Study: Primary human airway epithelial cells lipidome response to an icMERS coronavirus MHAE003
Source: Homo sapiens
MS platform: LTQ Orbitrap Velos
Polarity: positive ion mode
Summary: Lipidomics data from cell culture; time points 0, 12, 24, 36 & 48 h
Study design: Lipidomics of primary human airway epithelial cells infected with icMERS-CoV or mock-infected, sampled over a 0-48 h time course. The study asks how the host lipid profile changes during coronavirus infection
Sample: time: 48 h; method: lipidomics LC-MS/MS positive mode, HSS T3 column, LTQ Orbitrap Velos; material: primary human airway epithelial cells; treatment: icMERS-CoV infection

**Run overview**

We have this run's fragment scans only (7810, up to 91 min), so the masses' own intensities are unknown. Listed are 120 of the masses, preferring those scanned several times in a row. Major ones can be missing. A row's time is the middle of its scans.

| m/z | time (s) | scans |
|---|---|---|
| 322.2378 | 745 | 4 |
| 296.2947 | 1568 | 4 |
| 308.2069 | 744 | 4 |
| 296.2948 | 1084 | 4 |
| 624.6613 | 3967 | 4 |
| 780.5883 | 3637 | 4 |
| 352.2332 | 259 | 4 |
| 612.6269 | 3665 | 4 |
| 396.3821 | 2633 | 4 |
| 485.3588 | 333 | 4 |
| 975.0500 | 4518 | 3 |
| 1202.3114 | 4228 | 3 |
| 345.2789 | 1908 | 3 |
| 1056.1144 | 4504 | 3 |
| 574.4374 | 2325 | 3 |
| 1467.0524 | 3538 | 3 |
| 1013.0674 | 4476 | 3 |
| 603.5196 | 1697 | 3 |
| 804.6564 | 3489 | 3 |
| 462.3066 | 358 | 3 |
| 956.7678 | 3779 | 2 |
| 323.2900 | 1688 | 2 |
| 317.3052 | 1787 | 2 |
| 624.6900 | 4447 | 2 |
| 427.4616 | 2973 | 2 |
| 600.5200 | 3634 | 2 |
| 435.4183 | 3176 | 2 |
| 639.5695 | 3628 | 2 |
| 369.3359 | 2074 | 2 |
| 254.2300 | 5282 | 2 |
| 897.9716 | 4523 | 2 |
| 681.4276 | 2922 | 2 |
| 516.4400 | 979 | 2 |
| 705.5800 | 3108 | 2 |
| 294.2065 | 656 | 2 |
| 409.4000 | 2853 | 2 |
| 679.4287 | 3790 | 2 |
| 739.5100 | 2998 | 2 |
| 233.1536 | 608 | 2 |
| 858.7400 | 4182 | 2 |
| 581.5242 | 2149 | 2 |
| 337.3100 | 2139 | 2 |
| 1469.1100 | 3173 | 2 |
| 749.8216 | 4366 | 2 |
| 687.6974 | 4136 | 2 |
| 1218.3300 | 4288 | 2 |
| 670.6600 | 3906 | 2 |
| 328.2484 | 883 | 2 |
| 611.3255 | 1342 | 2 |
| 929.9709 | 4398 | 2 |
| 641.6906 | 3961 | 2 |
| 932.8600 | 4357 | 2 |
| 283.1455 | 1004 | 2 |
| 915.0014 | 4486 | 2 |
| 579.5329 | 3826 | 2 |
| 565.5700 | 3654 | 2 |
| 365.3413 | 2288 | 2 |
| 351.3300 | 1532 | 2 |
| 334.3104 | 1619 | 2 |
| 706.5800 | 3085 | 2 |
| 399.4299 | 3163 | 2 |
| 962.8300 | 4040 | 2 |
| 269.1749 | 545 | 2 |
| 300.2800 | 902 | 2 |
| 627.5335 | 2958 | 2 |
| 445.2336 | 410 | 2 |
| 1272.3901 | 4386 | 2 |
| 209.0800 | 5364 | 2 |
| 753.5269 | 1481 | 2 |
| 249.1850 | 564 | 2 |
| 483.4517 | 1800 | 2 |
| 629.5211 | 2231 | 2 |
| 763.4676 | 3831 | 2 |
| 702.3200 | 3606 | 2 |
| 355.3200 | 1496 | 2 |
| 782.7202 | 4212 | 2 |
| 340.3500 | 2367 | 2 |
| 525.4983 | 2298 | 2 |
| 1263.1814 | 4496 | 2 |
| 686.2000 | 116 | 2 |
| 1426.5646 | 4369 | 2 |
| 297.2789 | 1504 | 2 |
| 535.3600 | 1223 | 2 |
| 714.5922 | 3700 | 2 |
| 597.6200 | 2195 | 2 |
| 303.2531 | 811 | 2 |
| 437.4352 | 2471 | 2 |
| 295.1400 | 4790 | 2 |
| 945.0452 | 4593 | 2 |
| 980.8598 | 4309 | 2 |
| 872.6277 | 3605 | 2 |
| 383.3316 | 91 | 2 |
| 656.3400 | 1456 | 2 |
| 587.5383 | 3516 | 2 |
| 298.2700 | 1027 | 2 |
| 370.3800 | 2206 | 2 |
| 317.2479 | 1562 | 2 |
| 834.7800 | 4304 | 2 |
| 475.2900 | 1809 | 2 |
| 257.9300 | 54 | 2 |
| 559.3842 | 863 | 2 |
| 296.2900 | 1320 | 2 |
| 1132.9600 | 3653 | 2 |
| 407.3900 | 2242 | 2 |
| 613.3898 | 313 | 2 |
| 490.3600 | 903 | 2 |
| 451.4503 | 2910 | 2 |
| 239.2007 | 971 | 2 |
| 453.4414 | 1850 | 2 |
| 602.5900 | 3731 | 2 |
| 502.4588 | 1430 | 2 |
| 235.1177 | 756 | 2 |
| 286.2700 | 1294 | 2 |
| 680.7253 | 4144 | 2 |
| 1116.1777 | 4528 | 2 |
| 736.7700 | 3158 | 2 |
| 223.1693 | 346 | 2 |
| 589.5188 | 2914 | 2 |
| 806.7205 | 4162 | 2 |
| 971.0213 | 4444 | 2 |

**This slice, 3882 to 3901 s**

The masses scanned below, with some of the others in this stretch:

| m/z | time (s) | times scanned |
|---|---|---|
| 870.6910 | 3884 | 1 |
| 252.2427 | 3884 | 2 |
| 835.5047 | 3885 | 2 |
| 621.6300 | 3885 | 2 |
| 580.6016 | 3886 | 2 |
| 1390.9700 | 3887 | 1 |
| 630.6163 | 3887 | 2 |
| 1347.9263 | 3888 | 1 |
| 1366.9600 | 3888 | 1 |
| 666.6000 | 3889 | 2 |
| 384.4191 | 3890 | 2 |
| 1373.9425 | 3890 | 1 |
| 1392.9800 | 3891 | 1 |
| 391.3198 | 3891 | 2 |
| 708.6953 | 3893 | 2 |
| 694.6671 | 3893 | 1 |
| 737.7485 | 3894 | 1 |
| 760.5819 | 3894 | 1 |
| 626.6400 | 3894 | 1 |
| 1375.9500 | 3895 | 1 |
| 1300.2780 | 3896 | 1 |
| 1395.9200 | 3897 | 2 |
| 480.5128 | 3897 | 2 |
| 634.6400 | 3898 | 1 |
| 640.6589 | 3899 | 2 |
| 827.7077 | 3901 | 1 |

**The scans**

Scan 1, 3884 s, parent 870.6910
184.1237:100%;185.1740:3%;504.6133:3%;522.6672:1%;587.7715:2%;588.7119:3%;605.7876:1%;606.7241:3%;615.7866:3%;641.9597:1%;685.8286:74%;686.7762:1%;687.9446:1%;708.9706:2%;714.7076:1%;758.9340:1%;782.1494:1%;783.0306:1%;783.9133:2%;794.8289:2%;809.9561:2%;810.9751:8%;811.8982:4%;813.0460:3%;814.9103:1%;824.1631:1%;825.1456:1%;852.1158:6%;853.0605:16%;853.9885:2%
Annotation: Likely formula C50H96NO8P ([M+H]+, ion C50H97NO8P+). This scan alone may not settle the call. Confidence 0.73.

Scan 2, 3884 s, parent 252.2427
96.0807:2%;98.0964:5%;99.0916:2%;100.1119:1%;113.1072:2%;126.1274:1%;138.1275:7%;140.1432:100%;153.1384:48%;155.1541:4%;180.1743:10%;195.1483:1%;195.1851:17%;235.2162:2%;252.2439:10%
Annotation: Likely formula C15H29N3 ([M+H]+, ion C15H30N3+). Confidence 0.98.
Assigned peaks: m/z 98.0964 C6H12N+; m/z 138.1275 C9H16N+; m/z 140.1432 C9H18N+; m/z 153.1384 C9H17N2+ (loss of C6H13N); m/z 155.1541 C9H19N2+ (loss of C6H11N); m/z 180.1743 C12H22N+ (loss of C3H8N2); m/z 195.1851 C12H23N2+ (loss of C3H7N); m/z 252.2439 precursor

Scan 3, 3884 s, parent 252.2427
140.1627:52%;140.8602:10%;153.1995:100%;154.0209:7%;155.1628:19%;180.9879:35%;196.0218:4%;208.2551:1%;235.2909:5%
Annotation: Composition C15H30N3+; not identified further. This scan alone may not settle the call. Much of the strong signal is not assigned to this ion.

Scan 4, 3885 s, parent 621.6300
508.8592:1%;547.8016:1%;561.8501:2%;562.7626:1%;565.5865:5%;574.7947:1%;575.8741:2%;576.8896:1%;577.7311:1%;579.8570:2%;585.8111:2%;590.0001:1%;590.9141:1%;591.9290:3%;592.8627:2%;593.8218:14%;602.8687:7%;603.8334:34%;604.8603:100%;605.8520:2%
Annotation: Best ion formula, uncertain: C40H81N2O2+. Another ion of the same compound would help confirm this.

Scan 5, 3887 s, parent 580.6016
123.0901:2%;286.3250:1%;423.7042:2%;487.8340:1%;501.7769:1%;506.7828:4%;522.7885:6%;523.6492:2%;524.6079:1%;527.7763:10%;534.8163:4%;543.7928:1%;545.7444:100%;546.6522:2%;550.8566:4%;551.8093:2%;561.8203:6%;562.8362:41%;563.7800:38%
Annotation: Composition C38H78NO2+; not identified further. This scan alone may not settle the call. Much of the strong signal is not assigned to this ion.

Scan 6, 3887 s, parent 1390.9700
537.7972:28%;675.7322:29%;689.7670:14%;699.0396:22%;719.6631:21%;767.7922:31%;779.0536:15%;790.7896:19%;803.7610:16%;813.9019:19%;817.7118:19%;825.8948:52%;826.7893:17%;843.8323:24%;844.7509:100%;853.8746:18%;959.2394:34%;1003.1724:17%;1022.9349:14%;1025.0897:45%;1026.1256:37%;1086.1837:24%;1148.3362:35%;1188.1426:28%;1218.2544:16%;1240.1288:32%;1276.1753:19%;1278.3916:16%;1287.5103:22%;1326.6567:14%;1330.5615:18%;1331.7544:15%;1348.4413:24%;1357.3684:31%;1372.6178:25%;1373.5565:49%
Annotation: Best ion formula, uncertain: C75H142NO17P2+. Another ion of the same compound would help confirm this.

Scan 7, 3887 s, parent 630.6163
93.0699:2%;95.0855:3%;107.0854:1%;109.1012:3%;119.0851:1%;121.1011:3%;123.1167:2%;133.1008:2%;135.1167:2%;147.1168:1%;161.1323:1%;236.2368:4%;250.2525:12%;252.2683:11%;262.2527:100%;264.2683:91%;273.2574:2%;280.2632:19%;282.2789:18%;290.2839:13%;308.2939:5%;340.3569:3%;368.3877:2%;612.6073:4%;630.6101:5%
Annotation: ceramide; Cer 42:2;O2; C42H81NO3; [M+H-H2O]+.
Assigned peaks: m/z 250.2525 C17H32N+; m/z 252.2683 C17H34N+; m/z 262.2527 C18H32N+; m/z 264.2683 C18H34N+; m/z 280.2632 C18H34NO+; m/z 282.2789 C18H36NO+; m/z 290.2839 C20H36N+; m/z 308.2939 C20H38NO+; m/z 612.6073 C42H78NO+ (loss of H2O)

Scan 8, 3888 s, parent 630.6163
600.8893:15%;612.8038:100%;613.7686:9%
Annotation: Composition C42H80NO2+; not identified further. This scan alone may not settle the call. Much of the strong signal is not assigned to this ion.

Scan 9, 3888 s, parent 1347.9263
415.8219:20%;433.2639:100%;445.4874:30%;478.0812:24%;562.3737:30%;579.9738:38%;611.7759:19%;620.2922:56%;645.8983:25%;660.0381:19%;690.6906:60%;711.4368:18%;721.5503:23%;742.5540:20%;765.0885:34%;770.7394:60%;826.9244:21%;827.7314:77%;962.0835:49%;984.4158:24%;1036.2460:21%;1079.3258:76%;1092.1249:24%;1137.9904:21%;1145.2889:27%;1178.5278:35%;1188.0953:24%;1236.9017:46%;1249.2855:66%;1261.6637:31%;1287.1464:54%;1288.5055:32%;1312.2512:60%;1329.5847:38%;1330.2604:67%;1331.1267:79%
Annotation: Best ion formula, uncertain: C71H138NaO17P2+. Much of the strong signal is not assigned to this ion.

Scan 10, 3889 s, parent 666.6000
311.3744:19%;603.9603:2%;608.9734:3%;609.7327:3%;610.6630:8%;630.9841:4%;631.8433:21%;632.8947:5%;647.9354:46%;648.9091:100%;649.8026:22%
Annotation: Best ion formula, uncertain: C41H80NO5+. This scan alone may not settle the call.

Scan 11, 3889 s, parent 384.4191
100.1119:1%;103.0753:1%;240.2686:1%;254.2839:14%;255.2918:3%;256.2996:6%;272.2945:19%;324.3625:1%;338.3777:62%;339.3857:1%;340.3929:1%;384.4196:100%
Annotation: Composition C25H54NO+; not identified further. Confidence 0.96. Likely class: Organonitrogen compounds.
Assigned peaks: m/z 254.2839 C17H36N+; m/z 256.2996 C17H38N+; m/z 272.2945 C17H38NO+; m/z 338.3777 C23H48N+ (loss of C2H6O); m/z 384.4196 precursor

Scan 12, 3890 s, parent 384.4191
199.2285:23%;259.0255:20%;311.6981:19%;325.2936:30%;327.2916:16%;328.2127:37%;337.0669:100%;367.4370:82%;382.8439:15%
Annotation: Composition C25H54NO+; not identified further. This scan alone may not settle the call. Much of the strong signal is not assigned to this ion.

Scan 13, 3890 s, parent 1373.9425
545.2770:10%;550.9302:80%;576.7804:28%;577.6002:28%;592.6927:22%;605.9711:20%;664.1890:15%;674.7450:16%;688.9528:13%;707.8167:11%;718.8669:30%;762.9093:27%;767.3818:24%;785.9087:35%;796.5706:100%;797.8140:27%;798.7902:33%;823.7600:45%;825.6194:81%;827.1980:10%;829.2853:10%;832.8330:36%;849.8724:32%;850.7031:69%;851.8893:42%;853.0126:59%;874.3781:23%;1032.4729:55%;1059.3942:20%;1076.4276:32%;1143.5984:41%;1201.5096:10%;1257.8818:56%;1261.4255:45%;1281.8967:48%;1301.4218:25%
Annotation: Best ion formula, uncertain: C75H139O17P2+. Another ion of the same compound would help confirm this. Much of the strong signal is not assigned to this ion.

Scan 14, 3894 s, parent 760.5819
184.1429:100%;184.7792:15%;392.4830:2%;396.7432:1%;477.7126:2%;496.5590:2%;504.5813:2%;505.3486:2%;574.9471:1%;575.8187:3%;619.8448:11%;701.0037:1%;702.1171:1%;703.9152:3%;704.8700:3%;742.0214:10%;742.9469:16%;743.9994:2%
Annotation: Best ion formula, uncertain: C42H83NO8P+. This scan alone may not settle the call. Much of the strong signal is not assigned to this ion.

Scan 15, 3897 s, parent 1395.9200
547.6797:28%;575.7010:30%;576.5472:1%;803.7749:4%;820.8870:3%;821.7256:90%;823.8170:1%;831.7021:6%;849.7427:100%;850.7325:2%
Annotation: Best ion formula, uncertain: C75H138NaO17P2+. This scan alone may not settle the call. Much of the strong signal is not assigned to this ion.

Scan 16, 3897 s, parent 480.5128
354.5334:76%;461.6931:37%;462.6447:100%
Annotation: Best ion formula, uncertain: C32H66NO+. This scan alone may not settle the call.

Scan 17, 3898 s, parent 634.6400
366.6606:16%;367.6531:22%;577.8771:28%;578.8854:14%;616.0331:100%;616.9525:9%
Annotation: Best ion formula, uncertain: C42H82NO2+. The selected precursor is its M+2 isotope peak.

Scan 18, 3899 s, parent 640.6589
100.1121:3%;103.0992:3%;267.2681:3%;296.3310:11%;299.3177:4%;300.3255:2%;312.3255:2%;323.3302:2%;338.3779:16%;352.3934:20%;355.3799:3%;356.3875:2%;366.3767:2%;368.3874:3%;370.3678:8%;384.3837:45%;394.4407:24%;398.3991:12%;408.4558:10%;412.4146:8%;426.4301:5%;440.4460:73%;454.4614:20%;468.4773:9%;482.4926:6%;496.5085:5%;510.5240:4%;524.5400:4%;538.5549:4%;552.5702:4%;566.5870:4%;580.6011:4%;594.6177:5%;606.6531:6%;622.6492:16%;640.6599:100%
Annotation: Best ion formula, uncertain: C41H86NO3+. Confidence 0.82.
Assigned peaks: m/z 296.3310 C20H42N+; m/z 338.3779 C23H48N+; m/z 352.3934 C24H50N+; m/z 368.3874 C24H50NO+; m/z 370.3678 C23H48NO2+; m/z 384.3837 C24H50NO2+; m/z 394.4407 C27H56N+; m/z 398.3991 C25H52NO2+; m/z 408.4558 C28H58N+; m/z 412.4146 C26H54NO2+; m/z 426.4301 C27H56NO2+; m/z 440.4460 C28H58NO2+; m/z 454.4614 C29H60NO2+; m/z 468.4773 C30H62NO2+; m/z 482.4926 C31H64NO2+; m/z 496.5085 C32H66NO2+; m/z 510.5240 C33H68NO2+; m/z 524.5400 C34H70NO2+; m/z 538.5549 C35H72NO2+; m/z 552.5702 C36H74NO2+ (loss of C5H12O); m/z 566.5870 C37H76NO2+ (loss of C4H10O); m/z 580.6011 C38H78NO2+ (loss of C3H8O); m/z 594.6177 C39H80NO2+ (loss of C2H6O); m/z 622.6492 C41H84NO2+ (loss of H2O); m/z 640.6599 precursor

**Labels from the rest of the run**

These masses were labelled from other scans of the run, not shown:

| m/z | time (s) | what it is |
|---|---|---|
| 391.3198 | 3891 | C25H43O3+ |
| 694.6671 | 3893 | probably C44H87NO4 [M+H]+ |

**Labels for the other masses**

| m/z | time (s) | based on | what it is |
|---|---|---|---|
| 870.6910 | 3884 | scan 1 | probably C50H96NO8P [M+H]+ |
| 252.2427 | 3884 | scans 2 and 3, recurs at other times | probably C15H29N3 [M+H]+ (perhaps background, or a peak's tail) |
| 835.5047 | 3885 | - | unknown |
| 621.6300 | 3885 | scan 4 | tentatively C40H81N2O2+ |
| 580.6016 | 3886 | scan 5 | probably C38H78NO2+ (the spectrum may be mixed) |
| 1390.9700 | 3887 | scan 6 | tentatively C75H142NO17P2+ |
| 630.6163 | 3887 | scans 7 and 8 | Cer 42:2;O2, C42H81NO3 [M+H-H2O]+ |
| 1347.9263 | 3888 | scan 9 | tentatively C71H138NaO17P2+ (the spectrum may be mixed) |
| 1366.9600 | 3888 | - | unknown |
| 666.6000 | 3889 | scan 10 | tentatively C41H80NO5+ |
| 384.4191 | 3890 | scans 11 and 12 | C25H54NO+ |
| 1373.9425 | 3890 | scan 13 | tentatively C75H139O17P2+ (the spectrum may be mixed) |
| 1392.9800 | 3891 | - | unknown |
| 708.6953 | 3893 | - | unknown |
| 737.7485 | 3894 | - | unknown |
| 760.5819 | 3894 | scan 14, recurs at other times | tentatively C42H83NO8P+ (the spectrum may be mixed) (perhaps background, or a peak's tail) |
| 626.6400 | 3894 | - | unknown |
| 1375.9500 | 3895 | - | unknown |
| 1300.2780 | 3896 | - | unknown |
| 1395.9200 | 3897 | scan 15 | tentatively C75H138NaO17P2+ (the spectrum may be mixed) |
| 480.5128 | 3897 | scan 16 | tentatively C32H66NO+ |
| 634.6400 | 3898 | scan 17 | perhaps an isotope peak of C42H82NO2+ |
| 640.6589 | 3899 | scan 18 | tentatively C41H86NO3+ |
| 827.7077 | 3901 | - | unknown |